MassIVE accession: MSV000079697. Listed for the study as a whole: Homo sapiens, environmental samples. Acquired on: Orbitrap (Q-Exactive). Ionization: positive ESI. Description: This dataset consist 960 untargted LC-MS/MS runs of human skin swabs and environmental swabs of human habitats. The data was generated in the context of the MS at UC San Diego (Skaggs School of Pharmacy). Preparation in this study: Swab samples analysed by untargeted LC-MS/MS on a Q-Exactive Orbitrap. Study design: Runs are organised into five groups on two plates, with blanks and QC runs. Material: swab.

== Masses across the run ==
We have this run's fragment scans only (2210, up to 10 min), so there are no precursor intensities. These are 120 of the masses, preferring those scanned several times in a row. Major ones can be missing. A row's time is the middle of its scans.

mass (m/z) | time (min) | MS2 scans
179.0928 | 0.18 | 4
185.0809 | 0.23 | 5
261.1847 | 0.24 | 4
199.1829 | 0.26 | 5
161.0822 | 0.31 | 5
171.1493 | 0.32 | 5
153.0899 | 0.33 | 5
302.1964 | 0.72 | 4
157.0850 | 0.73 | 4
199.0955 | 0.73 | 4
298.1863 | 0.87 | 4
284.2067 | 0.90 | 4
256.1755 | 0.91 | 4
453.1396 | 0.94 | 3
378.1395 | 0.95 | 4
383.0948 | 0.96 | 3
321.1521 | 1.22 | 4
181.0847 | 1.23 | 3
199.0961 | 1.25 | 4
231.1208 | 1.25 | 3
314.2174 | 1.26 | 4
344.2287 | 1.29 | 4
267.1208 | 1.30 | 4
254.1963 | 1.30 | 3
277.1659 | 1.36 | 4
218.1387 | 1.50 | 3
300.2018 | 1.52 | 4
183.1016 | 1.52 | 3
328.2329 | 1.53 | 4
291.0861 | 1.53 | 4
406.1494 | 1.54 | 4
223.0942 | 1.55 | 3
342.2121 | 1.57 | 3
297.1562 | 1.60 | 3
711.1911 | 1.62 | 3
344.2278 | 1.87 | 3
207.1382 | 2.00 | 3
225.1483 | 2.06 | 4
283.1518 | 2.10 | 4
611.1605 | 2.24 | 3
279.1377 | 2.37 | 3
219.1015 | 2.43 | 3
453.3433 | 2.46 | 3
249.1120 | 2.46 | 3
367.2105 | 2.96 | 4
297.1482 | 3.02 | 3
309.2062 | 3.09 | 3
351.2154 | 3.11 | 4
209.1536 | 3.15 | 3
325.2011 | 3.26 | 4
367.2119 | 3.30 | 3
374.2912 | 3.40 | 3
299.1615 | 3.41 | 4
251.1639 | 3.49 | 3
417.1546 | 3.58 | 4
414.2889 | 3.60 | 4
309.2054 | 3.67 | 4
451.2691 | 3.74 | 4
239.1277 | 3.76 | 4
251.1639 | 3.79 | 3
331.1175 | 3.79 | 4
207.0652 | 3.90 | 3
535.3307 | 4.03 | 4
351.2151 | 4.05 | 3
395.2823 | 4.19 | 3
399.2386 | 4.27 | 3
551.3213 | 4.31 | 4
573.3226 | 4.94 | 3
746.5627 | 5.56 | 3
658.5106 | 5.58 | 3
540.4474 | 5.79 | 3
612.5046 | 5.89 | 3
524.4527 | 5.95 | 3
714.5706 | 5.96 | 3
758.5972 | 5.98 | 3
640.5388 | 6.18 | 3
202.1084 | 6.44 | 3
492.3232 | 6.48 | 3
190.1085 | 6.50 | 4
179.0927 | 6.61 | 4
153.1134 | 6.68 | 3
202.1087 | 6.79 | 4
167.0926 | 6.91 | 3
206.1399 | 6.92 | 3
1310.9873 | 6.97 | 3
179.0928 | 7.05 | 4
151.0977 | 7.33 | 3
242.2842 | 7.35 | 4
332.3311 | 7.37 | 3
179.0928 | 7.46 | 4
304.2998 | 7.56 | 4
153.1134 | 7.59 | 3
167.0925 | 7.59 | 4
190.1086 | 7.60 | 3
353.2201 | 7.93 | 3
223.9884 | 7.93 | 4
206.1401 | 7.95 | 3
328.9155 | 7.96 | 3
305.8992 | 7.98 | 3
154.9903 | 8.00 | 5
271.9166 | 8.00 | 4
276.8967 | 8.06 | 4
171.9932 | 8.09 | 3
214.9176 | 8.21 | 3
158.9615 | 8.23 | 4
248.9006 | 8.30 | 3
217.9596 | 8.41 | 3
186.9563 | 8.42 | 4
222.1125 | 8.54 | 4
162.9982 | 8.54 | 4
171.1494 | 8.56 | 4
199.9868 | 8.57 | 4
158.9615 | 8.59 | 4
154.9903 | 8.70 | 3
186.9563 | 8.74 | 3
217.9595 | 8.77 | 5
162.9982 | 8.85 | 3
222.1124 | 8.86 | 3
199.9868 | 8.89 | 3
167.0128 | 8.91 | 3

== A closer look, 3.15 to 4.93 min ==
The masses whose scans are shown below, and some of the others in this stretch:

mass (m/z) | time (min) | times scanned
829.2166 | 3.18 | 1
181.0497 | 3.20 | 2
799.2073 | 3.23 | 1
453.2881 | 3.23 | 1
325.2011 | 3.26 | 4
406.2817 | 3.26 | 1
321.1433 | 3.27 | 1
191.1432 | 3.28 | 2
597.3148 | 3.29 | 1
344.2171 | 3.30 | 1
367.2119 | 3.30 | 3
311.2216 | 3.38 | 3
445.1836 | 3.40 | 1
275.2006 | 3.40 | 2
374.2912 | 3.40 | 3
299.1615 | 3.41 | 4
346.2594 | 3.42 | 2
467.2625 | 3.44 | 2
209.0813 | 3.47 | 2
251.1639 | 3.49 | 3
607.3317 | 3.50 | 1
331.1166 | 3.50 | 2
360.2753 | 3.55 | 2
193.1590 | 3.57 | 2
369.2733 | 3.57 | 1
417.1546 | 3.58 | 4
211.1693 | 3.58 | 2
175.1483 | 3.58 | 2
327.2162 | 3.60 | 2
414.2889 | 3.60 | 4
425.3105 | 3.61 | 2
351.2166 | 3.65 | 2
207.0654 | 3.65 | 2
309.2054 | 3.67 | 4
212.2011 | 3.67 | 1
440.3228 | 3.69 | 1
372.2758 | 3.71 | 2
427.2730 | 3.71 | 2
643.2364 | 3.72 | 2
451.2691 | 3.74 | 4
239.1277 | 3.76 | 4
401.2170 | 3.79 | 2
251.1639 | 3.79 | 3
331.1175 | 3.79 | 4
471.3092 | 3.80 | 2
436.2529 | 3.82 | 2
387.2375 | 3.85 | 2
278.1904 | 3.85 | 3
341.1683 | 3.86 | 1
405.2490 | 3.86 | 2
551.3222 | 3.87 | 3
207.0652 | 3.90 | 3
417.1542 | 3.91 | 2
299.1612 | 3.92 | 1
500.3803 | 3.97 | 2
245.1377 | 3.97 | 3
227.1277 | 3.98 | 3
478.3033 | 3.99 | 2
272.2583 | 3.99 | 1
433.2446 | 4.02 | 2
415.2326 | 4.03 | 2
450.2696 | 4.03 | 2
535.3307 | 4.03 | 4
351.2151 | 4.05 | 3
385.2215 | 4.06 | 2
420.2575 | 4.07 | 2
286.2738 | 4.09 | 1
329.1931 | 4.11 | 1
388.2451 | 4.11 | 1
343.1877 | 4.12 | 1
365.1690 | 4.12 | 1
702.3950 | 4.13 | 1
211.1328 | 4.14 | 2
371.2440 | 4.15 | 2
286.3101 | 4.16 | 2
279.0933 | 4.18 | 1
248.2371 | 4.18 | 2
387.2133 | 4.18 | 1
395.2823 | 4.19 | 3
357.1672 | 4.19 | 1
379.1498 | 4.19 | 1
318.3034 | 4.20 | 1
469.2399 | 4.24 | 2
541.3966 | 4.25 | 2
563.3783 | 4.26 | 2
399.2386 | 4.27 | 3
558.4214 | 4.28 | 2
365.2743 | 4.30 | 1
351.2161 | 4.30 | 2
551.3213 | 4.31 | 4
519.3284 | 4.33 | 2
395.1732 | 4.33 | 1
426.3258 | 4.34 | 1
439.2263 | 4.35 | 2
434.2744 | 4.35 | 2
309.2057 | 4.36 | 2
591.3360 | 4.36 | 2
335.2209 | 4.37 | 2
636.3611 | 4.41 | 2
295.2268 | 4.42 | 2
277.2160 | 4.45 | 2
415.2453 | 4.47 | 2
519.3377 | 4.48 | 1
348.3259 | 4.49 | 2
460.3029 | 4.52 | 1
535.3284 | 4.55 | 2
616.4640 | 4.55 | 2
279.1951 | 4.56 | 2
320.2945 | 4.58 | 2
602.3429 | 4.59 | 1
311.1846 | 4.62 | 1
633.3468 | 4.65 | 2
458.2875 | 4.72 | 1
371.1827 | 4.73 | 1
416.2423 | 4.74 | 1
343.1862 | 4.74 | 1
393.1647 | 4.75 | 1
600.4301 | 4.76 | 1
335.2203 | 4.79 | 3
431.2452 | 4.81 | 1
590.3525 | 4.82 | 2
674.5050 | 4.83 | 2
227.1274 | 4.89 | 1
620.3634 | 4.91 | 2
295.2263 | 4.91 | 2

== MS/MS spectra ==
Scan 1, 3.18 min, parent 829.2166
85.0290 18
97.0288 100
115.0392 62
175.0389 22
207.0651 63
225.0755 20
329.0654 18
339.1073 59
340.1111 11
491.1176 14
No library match. Formula: undetermined. Low-mass fragments fit 115.0392 C5H7O3+, 97.0288 C5H5O2+, 85.0290 C4H5O2+.

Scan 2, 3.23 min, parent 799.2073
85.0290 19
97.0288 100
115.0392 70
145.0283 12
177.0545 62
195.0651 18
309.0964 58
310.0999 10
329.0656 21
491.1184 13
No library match. Formula: undetermined. Low-mass fragments fit 115.0392 C5H7O3+, 97.0288 C5H5O2+, 85.0290 C4H5O2+.

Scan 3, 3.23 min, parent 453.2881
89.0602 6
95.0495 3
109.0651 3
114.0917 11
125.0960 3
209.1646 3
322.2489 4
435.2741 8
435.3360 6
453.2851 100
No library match. Formula: undetermined. Low-mass fragments fit 125.0960 C8H13O+, 114.0917 C6H12NO+, 109.0651 C7H9O+, 95.0495 C6H7O+, 89.0602 C4H9O2+. Commonly read as 89.0602 (polyethylene glycol unit), though other structures fit.

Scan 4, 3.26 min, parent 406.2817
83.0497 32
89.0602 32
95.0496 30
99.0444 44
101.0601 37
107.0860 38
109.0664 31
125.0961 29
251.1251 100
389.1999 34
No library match. Formula: undetermined. Low-mass fragments fit 125.0961 C8H13O+, 107.0860 C8H11+, 101.0601 C5H9O2+, 99.0444 C5H7O2+, 95.0496 C6H7O+, 89.0602 C4H9O2+, 83.0497 C5H7O+. Commonly read as 89.0602 (polyethylene glycol unit), though other structures fit.

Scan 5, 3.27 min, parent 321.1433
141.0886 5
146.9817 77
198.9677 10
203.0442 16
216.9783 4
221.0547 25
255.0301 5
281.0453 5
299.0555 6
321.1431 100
Likely Bis(2-butoxyethyl) hydrogen phosphate, CCCCOCCOP(=O)(O)OCCOCCCC (C12H27O6P, [M+Na]+). Class: Organic phosphoric acids and derivatives.
Ranked candidates for C12H27O6P [M+Na]+:
  80% Bis(2-butoxyethyl) hydrogen phosphate, CCCCOCCOP(=O)(O)OCCOCCCC
  20% something else
Assigned peaks:
  m/z 141.0886 C6H14NaO2+ (loss of C6H13O4P)
  m/z 146.9817 C2H5NaO4P+ (loss of C10H22O2)
  m/z 203.0442 C6H13NaO4P+ (loss of C6H14O2)
  m/z 221.0547 C6H15NaO5P+ (loss of C6H12O)
  m/z 321.1431 C12H27NaO6P+ (precursor)

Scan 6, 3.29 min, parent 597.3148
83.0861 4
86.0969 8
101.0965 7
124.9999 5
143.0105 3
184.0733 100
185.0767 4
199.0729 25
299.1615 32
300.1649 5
Comes out with scan 5, and the two masses fit one molecule, C12H27O6P, as [M+Na]+ there and [2M+H]+ here. Going by this scan only: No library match. Ranked ion formulas (unconfirmed): C31H46N2NaO8+, score 0.40. Low-mass fragments fit 101.0965 C6H13O+, 86.0969 C5H12N+.

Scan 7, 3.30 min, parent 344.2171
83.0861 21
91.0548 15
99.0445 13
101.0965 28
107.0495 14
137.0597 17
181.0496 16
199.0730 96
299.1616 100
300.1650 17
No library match. Formula: undetermined. Low-mass fragments fit 107.0495 C7H7O+, 101.0965 C6H13O+, 99.0445 C5H7O2+, 91.0548 C7H7+, 83.0861 C6H11+. Commonly read as 91.0548 (benzyl or tropylium), though other structures fit.

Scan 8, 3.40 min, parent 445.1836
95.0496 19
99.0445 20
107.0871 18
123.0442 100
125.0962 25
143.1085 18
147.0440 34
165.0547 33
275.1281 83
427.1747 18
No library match. Formula: undetermined. Precursor loses H2O to 427.1747. Low-mass fragments fit 125.0962 C8H13O+, 123.0442 C7H7O2+, 99.0445 C5H7O2+, 95.0496 C6H7O+.

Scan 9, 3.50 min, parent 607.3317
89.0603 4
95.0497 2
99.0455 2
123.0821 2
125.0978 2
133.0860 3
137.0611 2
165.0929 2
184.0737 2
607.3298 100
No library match. Formula: undetermined. Low-mass fragments fit 133.0860 C6H13O3+, 95.0497 C6H7O+, 89.0603 C4H9O2+. Commonly read as 133.0860 (polyethylene glycol unit), 89.0603 (polyethylene glycol unit), though other structures fit.

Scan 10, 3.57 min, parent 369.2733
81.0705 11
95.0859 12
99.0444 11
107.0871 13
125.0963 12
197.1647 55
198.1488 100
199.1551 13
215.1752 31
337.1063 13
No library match. Formula: undetermined. Low-mass fragments fit 125.0963 C8H13O+, 99.0444 C5H7O2+, 95.0859 C7H11+, 81.0705 C6H9+.

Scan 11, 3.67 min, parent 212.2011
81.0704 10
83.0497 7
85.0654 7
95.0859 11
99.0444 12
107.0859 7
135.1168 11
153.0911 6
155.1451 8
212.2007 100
Ion C13H26NO+, likely [M+H]+ of C13H25NO; structure open.

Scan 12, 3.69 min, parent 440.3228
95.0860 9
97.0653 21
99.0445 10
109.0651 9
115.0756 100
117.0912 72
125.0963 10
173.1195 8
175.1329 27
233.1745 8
Ion C21H46NO8+, likely [M+NH4]+ of C21H42O8; structure open.
Assigned peaks:
  m/z 95.0860 C7H11+
  m/z 97.0653 C6H9O+
  m/z 99.0445 C5H7O2+
  m/z 109.0651 C7H9O+
  m/z 115.0756 C6H11O2+
  m/z 117.0912 C6H13O2+
  m/z 125.0963 C8H13O+
  m/z 175.1329 C9H19O3+
  m/z 233.1745 C12H25O4+

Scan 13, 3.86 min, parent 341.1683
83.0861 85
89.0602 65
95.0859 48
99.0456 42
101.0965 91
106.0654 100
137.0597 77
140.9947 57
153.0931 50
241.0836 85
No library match. Formula: undetermined. Low-mass fragments fit 106.0654 C7H8N+, 101.0965 C6H13O+, 95.0859 C7H11+, 89.0602 C4H9O2+, 83.0861 C6H11+. Commonly read as 89.0602 (polyethylene glycol unit), though other structures fit.

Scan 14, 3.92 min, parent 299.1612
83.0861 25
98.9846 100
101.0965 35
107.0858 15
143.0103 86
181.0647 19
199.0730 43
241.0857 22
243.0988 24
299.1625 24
Ion C17H24NaO3+, likely [M+Na]+ of C17H24O3; structure open. Another ion of the same compound would help confirm this.
Assigned peaks:
  m/z 83.0861 C6H11+
  m/z 101.0965 C6H13O+ (loss of C11H11NaO2)
  m/z 107.0858 C8H11+ (loss of C9H13NaO3)
  m/z 143.0103 C7H4NaO2+ (loss of C10H20O)
  m/z 199.0730 C11H12NaO2+ (loss of C6H12O)
  m/z 243.0988 C13H16NaO3+ (loss of C4H8)
  m/z 299.1625 C17H24NaO3+ (precursor)

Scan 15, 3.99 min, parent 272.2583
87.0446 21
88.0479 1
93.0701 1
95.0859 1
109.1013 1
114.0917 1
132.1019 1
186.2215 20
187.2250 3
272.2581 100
[M]+ of C16H34NO2; probably 3-carboxypropyl-decyl-dimethylazanium, CCCCCCCCCC[N+](C)(C)CCCC(=O)O or a near isomer. Class: Fatty Acyls.
Assigned peaks:
  m/z 87.0446 C4H7O2+ (loss of C12H27N)
  m/z 95.0859 C7H11+
  m/z 109.1013 C8H13+
  m/z 114.0917 C6H12NO+ (loss of C10H22O)
  m/z 132.1019 C6H14NO2+ (loss of C10H20)
  m/z 186.2215 C12H28N+ (loss of C4H6O2)
  m/z 272.2581 C16H34NO2+ (precursor)

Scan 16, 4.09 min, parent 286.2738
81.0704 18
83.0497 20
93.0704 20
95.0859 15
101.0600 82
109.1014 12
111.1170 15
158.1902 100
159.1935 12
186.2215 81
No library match. Ranked ion formulas (unconfirmed): C17H36NO2+, score 0.80. If right, neutral C17H35NO2, [M+H]+. If C17H36NO2+: fragment formulas: 186.2215 C12H28N+, 158.1902 C10H24N+, 111.1170 C8H15+, 109.1014 C8H13+, 101.0600 C5H9O2+, 95.0859 C7H11+, 93.0704 C7H9+, 83.0497 C5H7O+, 81.0704 C6H9+.

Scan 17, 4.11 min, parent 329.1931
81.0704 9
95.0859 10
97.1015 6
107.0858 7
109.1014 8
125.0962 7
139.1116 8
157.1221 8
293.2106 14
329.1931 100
Tentative composition C13H25N6O4+. The call may need more than this one scan.
Ranked candidates for C13H24N6O4 [M+H]+:
  11% H-Gly-Pro-Arg-OH, NCC(=O)N1CCCC1C(=O)NC(CCCN=C(N)N)C(=O)O
  89% something else
Assigned peaks:
  m/z 81.0704 C6H9+
  m/z 95.0859 C7H11+
  m/z 97.1015 C7H13+
  m/z 107.0858 C8H11+
  m/z 109.1014 C8H13+
  m/z 125.0962 C8H13O+
  m/z 139.1116 C9H15O+ (loss of C4H10N6O3)
  m/z 157.1221 C9H17O2+ (loss of C4H8N6O2)
  m/z 329.1931 C13H25N6O4+ (precursor)

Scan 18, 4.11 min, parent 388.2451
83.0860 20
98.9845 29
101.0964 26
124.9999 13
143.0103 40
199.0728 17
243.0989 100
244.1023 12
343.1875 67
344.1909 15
Ion C16H39NO7P+, likely [M+NH4]+ of C16H35O7P; structure open. Class: Organic phosphoric acids and derivatives.
Ranked candidates for C16H35O7P [M+NH4]+:
  10% CCCCOCCOP(=O)(OCCOCC)OCCOCCCC (in silico)
  90% something else
Assigned peaks:
  m/z 83.0860 C6H11+
  m/z 98.9845 H4O4P+
  m/z 101.0964 C6H13O+
  m/z 124.9999 C2H6O4P+
  m/z 143.0103 C2H8O5P+
  m/z 199.0728 C6H16O5P+ (loss of C10H23NO2)
  m/z 243.0989 C8H20O6P+ (loss of C8H19NO)
  m/z 343.1875 C14H32O7P+ (loss of C2H7N)

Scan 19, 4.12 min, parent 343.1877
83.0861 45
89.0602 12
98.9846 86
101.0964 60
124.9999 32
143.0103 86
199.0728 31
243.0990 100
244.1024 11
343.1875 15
Tentatively bis(2-butoxyethyl) 2-hydroxyethyl phosphate, CCCCOCCOP(=O)(OCCO)OCCOCCCC (C14H31O7P, [M+H]+). Class: Organic phosphoric acids and derivatives.
Ranked candidates for C14H31O7P [M+H]+:
  63% bis(2-butoxyethyl) 2-hydroxyethyl phosphate, CCCCOCCOP(=O)(OCCO)OCCOCCCC
  5% CCCCOCCOCCOP(=O)(O)OCCOCCCC (in silico)
  32% something else
Assigned peaks:
  m/z 83.0861 C6H11+
  m/z 89.0602 C4H9O2+
  m/z 98.9846 H4O4P+
  m/z 101.0964 C6H13O+
  m/z 124.9999 C2H6O4P+
  m/z 143.0103 C2H8O5P+
  m/z 199.0728 C6H16O5P+ (loss of C8H16O2)
  m/z 243.0990 C8H20O6P+ (loss of C6H12O)
  m/z 343.1875 C14H32O7P+ (precursor)

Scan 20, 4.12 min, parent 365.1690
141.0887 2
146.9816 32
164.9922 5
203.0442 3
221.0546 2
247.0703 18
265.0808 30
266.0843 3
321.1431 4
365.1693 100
Elutes with scan 19, and together they fit one molecule, C14H31O7P, as [M+H]+ there and [M+Na]+ here. Likely bis(2-butoxyethyl) 2-hydroxyethyl phosphate, CCCCOCCOP(=O)(OCCO)OCCOCCCC (C14H31O7P, [M+Na]+). Class: Organic phosphoric acids and derivatives.
Ranked candidates for C14H31O7P [M+Na]+:
  74% bis(2-butoxyethyl) 2-hydroxyethyl phosphate, CCCCOCCOP(=O)(OCCO)OCCOCCCC
  26% something else
Assigned peaks:
  m/z 141.0887 C6H14NaO2+
  m/z 146.9816 C2H5NaO4P+
  m/z 164.9922 C2H7NaO5P+
  m/z 203.0442 C6H13NaO4P+ (loss of C8H18O3)
  m/z 221.0546 C6H15NaO5P+ (loss of C8H16O2)
  m/z 247.0703 C8H17NaO5P+ (loss of C6H14O2)
  m/z 265.0808 C8H19NaO6P+ (loss of C6H12O)
  m/z 321.1431 C12H27NaO6P+ (loss of C2H4O)
  m/z 365.1693 C14H31NaO7P+ (precursor)

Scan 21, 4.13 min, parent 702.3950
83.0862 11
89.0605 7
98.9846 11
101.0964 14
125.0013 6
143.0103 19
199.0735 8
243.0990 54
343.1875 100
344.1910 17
Elutes with scan 19, and together they fit one molecule, C14H31O7P, as [M+H]+ there and [2M+NH4]+ here. The ion is then C28H66NO14P2+.
Assigned peaks:
  m/z 83.0862 C6H11+
  m/z 89.0605 C4H9O2+
  m/z 98.9846 H4O4P+
  m/z 101.0964 C6H13O+
  m/z 143.0103 C2H8O5P+
  m/z 199.0735 C6H16O5P+
  m/z 243.0990 C8H20O6P+
  m/z 343.1875 C14H32O7P+

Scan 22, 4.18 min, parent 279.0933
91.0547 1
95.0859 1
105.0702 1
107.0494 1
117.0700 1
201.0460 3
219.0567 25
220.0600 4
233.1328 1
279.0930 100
Tentative composition C18H16OP+.

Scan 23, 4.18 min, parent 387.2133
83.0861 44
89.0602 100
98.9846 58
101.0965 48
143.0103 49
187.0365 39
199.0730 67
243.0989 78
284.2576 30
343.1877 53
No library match. Ranked ion formulas (unconfirmed): C16H36O8P+, score 0.12. Low-mass fragments fit 101.0965 C6H13O+, 89.0602 C4H9O2+, 83.0861 C6H11+. Commonly read as 89.0602 (polyethylene glycol unit), though other structures fit.

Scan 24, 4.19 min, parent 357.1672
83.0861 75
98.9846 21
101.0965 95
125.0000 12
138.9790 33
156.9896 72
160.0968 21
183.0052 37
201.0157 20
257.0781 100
Ion C14H30O8P+, likely [M+H]+ of C14H29O8P; structure open.
Assigned peaks:
  m/z 83.0861 C6H11+
  m/z 98.9846 H4O4P+
  m/z 101.0965 C6H13O+
  m/z 125.0000 C2H6O4P+
  m/z 138.9790 C2H4O5P+
  m/z 156.9896 C2H6O6P+
  m/z 183.0052 C4H8O6P+ (loss of C10H22O2)
  m/z 201.0157 C4H10O7P+ (loss of C10H20O)
  m/z 257.0781 C8H18O7P+ (loss of C6H12O)

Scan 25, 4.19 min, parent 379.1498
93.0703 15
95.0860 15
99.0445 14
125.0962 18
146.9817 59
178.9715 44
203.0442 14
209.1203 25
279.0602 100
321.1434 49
Comes out with scan 24, and together they fit one molecule, C14H29O8P, as [M+H]+ there and [M+Na]+ here. From this scan alone: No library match. Formula: undetermined. Low-mass fragments fit 125.0962 C8H13O+, 99.0445 C5H7O2+, 95.0860 C7H11+, 93.0703 C7H9+.

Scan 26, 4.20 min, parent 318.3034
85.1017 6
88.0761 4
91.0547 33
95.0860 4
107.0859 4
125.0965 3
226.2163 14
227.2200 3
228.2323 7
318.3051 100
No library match. Formula: undetermined. Low-mass fragments fit 107.0859 C8H11+, 95.0860 C7H11+, 91.0547 C7H7+, 88.0761 C4H10NO+, 85.1017 C6H13+. Commonly read as 91.0547 (benzyl or tropylium), though other structures fit.

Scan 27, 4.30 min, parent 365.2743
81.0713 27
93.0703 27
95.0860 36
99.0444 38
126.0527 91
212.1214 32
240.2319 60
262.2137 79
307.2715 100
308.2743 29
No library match. Formula: undetermined. Low-mass fragments fit 99.0444 C5H7O2+, 95.0860 C7H11+, 93.0703 C7H9+.

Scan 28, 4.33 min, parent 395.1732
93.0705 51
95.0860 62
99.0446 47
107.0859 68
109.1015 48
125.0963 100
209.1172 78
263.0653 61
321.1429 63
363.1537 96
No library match. Formula: undetermined. Low-mass fragments fit 125.0963 C8H13O+, 109.1015 C8H13+, 107.0859 C8H11+, 99.0446 C5H7O2+, 95.0860 C7H11+, 93.0705 C7H9+.

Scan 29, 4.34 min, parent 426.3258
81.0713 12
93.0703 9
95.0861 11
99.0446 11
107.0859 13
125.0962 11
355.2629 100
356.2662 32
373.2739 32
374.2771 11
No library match. Formula: undetermined. Low-mass fragments fit 125.0962 C8H13O+, 107.0859 C8H11+, 99.0446 C5H7O2+, 95.0861 C7H11+, 93.0703 C7H9+.

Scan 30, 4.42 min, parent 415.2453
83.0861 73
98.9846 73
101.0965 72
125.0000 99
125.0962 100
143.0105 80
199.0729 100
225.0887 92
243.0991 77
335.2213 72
[M+H]+ of C18H39O8P; probably bis(2-butoxyethyl) 2-(3-hydroxybutoxy)ethyl phosphate, CCCCOCCOP(=O)(OCCOCCCC)OCCOCCC(C)O or a near isomer. Class: Organic phosphoric acids and derivatives.
Ranked candidates for C18H39O8P [M+H]+:
  18% bis(2-butoxyethyl) 2-(3-hydroxybutoxy)ethyl phosphate, CCCCOCCOP(=O)(OCCOCCCC)OCCOCCC(C)O
  11% bis(2-butoxyethyl) 2-(4-hydroxybutoxy)ethyl phosphate, CCCCOCCOP(=O)(OCCOCCCC)OCCOCCCCO
  71% something else
Assigned peaks:
  m/z 83.0861 C6H11+
  m/z 98.9846 H4O4P+
  m/z 101.0965 C6H13O+
  m/z 125.0000 C2H6O4P+
  m/z 125.0962 C8H13O+
  m/z 143.0105 C2H8O5P+
  m/z 199.0729 C6H16O5P+
  m/z 225.0887 C8H18O5P+ (loss of C10H22O3)
  m/z 243.0991 C8H20O6P+ (loss of C10H20O2)

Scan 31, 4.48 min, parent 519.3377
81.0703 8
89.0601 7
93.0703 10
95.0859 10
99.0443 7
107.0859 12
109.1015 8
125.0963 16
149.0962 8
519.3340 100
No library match. Formula: undetermined. Low-mass fragments fit 149.0962 C10H13O+, 125.0963 C8H13O+, 109.1015 C8H13+, 107.0859 C8H11+, 99.0443 C5H7O2+, 95.0859 C7H11+, 93.0703 C7H9+, 89.0601 C4H9O2+, 81.0703 C6H9+. Commonly read as 89.0601 (polyethylene glycol unit), though other structures fit.

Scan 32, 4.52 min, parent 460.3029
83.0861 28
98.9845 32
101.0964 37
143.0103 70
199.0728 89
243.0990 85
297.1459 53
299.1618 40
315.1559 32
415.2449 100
Ion C20H47NO8P+, likely [M+NH4]+ of C20H43O8P; structure open.
Assigned peaks:
  m/z 83.0861 C6H11+
  m/z 98.9845 H4O4P+
  m/z 101.0964 C6H13O+
  m/z 143.0103 C2H8O5P+
  m/z 199.0728 C6H16O5P+
  m/z 243.0990 C8H20O6P+
  m/z 299.1618 C12H28O6P+ (loss of C8H19NO2)
  m/z 315.1559 C12H28O7P+ (loss of C8H19NO)
  m/z 415.2449 C18H40O8P+ (loss of C2H7N)

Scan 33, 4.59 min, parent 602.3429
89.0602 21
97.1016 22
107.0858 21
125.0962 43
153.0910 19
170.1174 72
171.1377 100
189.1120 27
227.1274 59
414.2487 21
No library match. Ranked ion formulas (unconfirmed): C32H48N3O8+, score 0.41. Low-mass fragments fit 125.0962 C8H13O+, 107.0858 C8H11+, 97.1016 C7H13+, 89.0602 C4H9O2+. Commonly read as 89.0602 (polyethylene glycol unit), though other structures fit.

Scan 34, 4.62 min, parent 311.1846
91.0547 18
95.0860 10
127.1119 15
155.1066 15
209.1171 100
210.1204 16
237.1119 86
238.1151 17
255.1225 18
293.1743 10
Ion C17H27O5+, likely [M+H]+ of C17H26O5; structure open.
Assigned peaks:
  m/z 91.0547 C7H7+
  m/z 95.0860 C7H11+
  m/z 127.1119 C8H15O+ (loss of C9H12O4)
  m/z 155.1066 C9H15O2+ (loss of C8H12O3)
  m/z 209.1171 C12H17O3+ (loss of C5H10O2)
  m/z 237.1119 C13H17O4+ (loss of C4H10O)
  m/z 255.1225 C13H19O5+ (loss of C4H8)
  m/z 293.1743 C17H25O4+ (loss of H2O)

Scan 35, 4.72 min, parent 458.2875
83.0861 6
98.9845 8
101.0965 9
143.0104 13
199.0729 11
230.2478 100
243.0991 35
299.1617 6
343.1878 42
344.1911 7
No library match. Ranked ion formulas (unconfirmed): C20H45NO8P+, score 0.14. Low-mass fragments fit 101.0965 C6H13O+, 83.0861 C6H11+.

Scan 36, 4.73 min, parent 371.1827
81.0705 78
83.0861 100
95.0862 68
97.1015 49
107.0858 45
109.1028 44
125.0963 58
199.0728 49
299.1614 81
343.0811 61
Tentative composition C20H28NaO5+.
Assigned peaks:
  m/z 81.0705 C6H9+
  m/z 83.0861 C6H11+
  m/z 95.0862 C7H11+
  m/z 97.1015 C7H13+
  m/z 107.0858 C8H11+
  m/z 125.0963 C8H13O+
  m/z 199.0728 C11H12NaO2+ (loss of C9H16O3)
  m/z 299.1614 C17H24NaO3+ (loss of C3H4O2)

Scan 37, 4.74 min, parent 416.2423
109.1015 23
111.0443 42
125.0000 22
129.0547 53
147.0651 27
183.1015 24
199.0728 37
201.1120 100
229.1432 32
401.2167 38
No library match. Formula: undetermined. Low-mass fragments fit 129.0547 C6H9O3+, 111.0443 C6H7O2+, 109.1015 C8H13+.

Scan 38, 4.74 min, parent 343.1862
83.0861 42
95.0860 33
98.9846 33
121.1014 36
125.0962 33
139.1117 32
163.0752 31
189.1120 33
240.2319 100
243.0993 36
Tentative composition C17H23N6O2+. The call may need more than this one scan.
Ranked candidates for C17H22N6O2 [M+H]+:
  25% NC(N)=NCCCC1NC(=O)C(Cc2c[nH]c3ccccc23)NC1=O
  75% something else
Assigned peaks:
  m/z 83.0861 C6H11+
  m/z 95.0860 C7H11+
  m/z 121.1014 C9H13+
  m/z 125.0962 C8H13O+
  m/z 139.1117 C9H15O+
  m/z 163.0752 C10H11O2+ (loss of C7H12N6)
  m/z 243.0993 C11H11N6O+ (loss of C6H12O)

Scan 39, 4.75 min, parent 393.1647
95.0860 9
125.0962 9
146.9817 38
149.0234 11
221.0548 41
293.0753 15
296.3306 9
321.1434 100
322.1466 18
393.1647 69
Ion C15H31NaO8P+, likely [M+Na]+ of C15H31O8P; structure open. Class: Organic phosphoric acids and derivatives.
Ranked candidates for C15H31O8P [M+Na]+:
  28% 2-[bis(2-butoxyethoxy)phosphoryloxy]ethyl formate, CCCCOCCOP(=O)(OCCOC=O)OCCOCCCC
  13% CCCCOCCOP(=O)(OCCOCCCC)OCCC(=O)O (in silico)
  59% something else
Assigned peaks:
  m/z 95.0860 C7H11+
  m/z 125.0962 C8H13O+
  m/z 146.9817 C2H5NaO4P+
  m/z 149.0234 C8H5O3+
  m/z 221.0548 C6H15NaO5P+ (loss of C9H16O3)
  m/z 293.0753 C9H19NaO7P+ (loss of C6H12O)
  m/z 321.1434 C12H27NaO6P+ (loss of C3H4O2)
  m/z 393.1647 C15H31NaO8P+ (precursor)

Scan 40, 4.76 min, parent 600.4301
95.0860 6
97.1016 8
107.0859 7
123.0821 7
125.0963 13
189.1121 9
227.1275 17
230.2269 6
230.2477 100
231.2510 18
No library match. Formula: undetermined. Low-mass fragments fit 125.0963 C8H13O+, 107.0859 C8H11+, 97.1016 C7H13+, 95.0860 C7H11+.

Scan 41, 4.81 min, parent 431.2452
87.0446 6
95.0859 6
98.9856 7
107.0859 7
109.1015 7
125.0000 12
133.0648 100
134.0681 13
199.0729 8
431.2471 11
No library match. Formula: undetermined. Low-mass fragments fit 109.1015 C8H13+, 107.0859 C8H11+, 95.0859 C7H11+, 87.0446 C4H7O2+.

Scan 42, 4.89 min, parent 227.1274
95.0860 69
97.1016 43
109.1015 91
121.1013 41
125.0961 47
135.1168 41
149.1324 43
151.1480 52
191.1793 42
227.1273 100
Ion C12H19O4+, likely [M+H]+ of C12H18O4; structure open.
Assigned peaks:
  m/z 95.0860 C7H11+ (loss of C5H8O4)
  m/z 97.1016 C7H13+ (loss of C5H6O4)
  m/z 109.1015 C8H13+ (loss of C4H6O4)
  m/z 121.1013 C9H13+ (loss of C3H6O4)
  m/z 125.0961 C8H13O+ (loss of C4H6O3)
  m/z 135.1168 C10H15+ (loss of C2H4O4)
  m/z 149.1324 C11H17+ (loss of CH2O4)
  m/z 227.1273 C12H19O4+ (precursor)

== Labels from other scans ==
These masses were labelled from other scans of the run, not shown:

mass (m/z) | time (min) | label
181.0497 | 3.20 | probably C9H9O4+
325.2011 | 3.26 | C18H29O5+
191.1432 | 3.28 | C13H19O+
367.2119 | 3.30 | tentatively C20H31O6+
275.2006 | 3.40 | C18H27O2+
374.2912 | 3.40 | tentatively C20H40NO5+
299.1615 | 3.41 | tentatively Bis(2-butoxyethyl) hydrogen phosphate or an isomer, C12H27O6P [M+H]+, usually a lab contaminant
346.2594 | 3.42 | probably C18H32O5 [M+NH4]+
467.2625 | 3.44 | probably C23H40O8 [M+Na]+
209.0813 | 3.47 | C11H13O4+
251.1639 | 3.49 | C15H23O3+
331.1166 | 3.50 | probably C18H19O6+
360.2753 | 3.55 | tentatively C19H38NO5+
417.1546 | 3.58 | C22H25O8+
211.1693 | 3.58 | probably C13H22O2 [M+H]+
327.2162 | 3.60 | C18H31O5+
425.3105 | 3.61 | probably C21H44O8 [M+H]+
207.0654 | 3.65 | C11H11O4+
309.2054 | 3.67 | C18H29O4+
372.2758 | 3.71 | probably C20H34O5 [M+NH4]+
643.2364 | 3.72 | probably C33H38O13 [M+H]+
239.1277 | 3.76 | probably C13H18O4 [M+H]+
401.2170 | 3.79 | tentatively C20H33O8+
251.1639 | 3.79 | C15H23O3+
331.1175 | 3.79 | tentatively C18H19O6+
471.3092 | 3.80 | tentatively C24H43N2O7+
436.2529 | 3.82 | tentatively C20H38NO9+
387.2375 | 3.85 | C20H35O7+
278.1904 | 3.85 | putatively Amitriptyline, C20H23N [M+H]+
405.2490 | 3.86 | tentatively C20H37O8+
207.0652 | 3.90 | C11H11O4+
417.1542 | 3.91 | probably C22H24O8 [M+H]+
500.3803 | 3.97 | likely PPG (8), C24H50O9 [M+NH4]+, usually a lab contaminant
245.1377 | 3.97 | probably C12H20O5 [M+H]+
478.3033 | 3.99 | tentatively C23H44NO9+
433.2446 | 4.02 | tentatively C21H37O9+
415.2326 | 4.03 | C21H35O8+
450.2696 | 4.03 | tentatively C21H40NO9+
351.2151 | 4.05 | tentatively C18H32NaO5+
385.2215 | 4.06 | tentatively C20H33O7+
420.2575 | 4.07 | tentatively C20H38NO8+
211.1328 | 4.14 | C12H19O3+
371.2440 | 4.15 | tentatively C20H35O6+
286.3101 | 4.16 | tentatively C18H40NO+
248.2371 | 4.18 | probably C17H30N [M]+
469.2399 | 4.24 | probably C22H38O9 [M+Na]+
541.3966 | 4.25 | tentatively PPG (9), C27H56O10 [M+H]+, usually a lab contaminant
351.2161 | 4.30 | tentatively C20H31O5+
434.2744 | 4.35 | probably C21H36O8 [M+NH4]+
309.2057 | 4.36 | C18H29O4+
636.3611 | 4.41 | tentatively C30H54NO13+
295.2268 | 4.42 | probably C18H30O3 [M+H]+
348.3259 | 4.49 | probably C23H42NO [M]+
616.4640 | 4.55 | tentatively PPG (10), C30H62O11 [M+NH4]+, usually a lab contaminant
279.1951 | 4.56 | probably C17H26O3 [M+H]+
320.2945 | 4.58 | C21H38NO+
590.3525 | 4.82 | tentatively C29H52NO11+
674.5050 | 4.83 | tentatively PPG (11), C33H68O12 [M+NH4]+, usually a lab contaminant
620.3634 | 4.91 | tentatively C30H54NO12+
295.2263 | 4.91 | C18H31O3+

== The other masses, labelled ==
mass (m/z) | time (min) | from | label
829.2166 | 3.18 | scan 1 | no label
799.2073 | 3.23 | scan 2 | no label
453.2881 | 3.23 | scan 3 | no label
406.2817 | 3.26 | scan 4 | no label
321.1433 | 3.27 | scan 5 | likely Bis(2-butoxyethyl) hydrogen phosphate, C12H27O6P [M+Na]+, usually a lab contaminant
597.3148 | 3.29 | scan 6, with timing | probably [2M+H]+ of the molecule that gives 321.1433 (likely Bis(2-butoxyethyl) hydrogen phosphate), usually a lab contaminant
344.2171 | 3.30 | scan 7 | no label
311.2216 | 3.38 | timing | probably [M+H-H2O]+ of the molecule that gives 346.2594 (C18H32O5)
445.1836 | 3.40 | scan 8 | no label
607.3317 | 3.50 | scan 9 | no label
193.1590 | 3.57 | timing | probably [M+H-H2O]+ of the molecule that gives 211.1693 (C13H22O2)
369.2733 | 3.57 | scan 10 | no label
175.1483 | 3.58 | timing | probably [M+H-2H2O]+ of the molecule that gives 211.1693 (C13H22O2)
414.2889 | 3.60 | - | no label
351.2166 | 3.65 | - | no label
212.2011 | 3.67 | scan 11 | probably C13H25NO [M+H]+
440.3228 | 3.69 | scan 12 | probably C21H42O8 [M+NH4]+
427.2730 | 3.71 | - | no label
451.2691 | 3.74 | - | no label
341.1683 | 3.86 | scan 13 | no label
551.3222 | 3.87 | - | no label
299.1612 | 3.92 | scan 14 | probably C17H24O3 [M+Na]+
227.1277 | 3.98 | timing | probably [M+H-H2O]+ of the molecule that gives 245.1377 (C12H20O5)
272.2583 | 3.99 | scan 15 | likely 3-carboxypropyl-decyl-dimethylazanium or an isomer, C16H34NO2 [M]+, usually a lab contaminant
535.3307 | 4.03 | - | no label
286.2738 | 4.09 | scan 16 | no label
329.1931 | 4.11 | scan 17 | tentatively C13H25N6O4+
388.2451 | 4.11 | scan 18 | probably C16H35O7P [M+NH4]+
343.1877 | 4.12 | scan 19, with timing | probably [M+H]+ of the molecule that gives 365.1690 (likely bis(2-butoxyethyl) 2-hydroxyethyl phosphate), usually a lab contaminant
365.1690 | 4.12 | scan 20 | likely bis(2-butoxyethyl) 2-hydroxyethyl phosphate, C14H31O7P [M+Na]+, usually a lab contaminant
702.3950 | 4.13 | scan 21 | probably C14H31O7P [2M+NH4]+
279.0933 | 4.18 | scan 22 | tentatively C18H16OP+
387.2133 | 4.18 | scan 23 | no label
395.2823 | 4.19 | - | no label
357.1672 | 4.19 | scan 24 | probably C14H29O8P [M+H]+
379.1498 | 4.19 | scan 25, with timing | probably [M+Na]+ of the molecule that gives 357.1672 (C14H29O8P)
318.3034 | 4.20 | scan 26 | no label
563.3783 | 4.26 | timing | probably [M+Na]+ of the molecule that gives 541.3966 (tentatively PPG (9)), usually a lab contaminant
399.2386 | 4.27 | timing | probably [M+H-H2O]+ of the molecule that gives 434.2744 (C21H36O8)
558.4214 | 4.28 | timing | probably [M+NH4]+ of the molecule that gives 541.3966 (tentatively PPG (9)), usually a lab contaminant
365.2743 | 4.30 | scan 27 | no label
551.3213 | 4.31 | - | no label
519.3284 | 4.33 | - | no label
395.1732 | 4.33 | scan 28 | no label
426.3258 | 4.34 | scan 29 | no label
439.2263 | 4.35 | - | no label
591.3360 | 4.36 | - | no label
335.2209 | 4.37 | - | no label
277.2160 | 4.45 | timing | probably [M+H-H2O]+ of the molecule that gives 295.2268 (C18H30O3)
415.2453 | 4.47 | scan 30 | likely bis(2-butoxyethyl) 2-(3-hydroxybutoxy)ethyl phosphate or an isomer, C18H39O8P [M+H]+, usually a lab contaminant
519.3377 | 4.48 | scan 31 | no label
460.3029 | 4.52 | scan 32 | probably C20H43O8P [M+NH4]+
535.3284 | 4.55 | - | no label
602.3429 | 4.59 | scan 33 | no label
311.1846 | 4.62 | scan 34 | probably C17H26O5 [M+H]+
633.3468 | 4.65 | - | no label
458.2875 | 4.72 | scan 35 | no label
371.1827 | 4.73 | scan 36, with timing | tentatively C20H28NaO5+, though it may just be [M+H]+ of the molecule that gives 393.1647 (C15H31O8P)
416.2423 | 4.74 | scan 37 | no label
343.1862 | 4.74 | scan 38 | tentatively C17H23N6O2+
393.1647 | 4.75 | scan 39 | probably C15H31O8P [M+Na]+
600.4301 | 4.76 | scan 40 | no label
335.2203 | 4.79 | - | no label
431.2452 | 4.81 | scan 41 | no label
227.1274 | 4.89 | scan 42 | probably C12H18O4 [M+H]+

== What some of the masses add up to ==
- At 3.27 min, 2 masses probably come from one molecule, likely Bis(2-butoxyethyl) hydrogen phosphate (C12H27O6P), usually a lab contaminant: 321.1433 [M+Na]+ and 597.3148 [2M+H]+.
- At 3.42 min, 2 masses probably come from one molecule, C18H32O5: 346.2594 [M+NH4]+ and 311.2216 [M+H-H2O]+.
- At 3.58 min, 3 masses probably come from one molecule, C13H22O2: 211.1693 [M+H]+, 193.1590 [M+H-H2O]+ and 175.1483 [M+H-2H2O]+.
- At 3.97 min, 2 masses probably come from one molecule, C12H20O5: 245.1377 [M+H]+ and 227.1277 [M+H-H2O]+.
- At 4.12 min, 2 masses probably come from one molecule, likely bis(2-butoxyethyl) 2-hydroxyethyl phosphate (C14H31O7P), usually a lab contaminant: 365.1690 [M+Na]+ and 343.1877 [M+H]+.
- At 4.19 min, 2 masses probably come from one molecule, C14H29O8P: 357.1672 [M+H]+ and 379.1498 [M+Na]+.
- At 4.25 min, 3 masses probably come from one molecule, tentatively PPG (9) (C27H56O10), usually a lab contaminant: 541.3966 [M+H]+, 563.3783 [M+Na]+ and 558.4214 [M+NH4]+.
- At 4.35 min, 2 masses probably come from one molecule, C21H36O8: 434.2744 [M+NH4]+ and 399.2386 [M+H-H2O]+.
- At 4.42 min, 2 masses probably come from one molecule, C18H30O3: 295.2268 [M+H]+ and 277.2160 [M+H-H2O]+.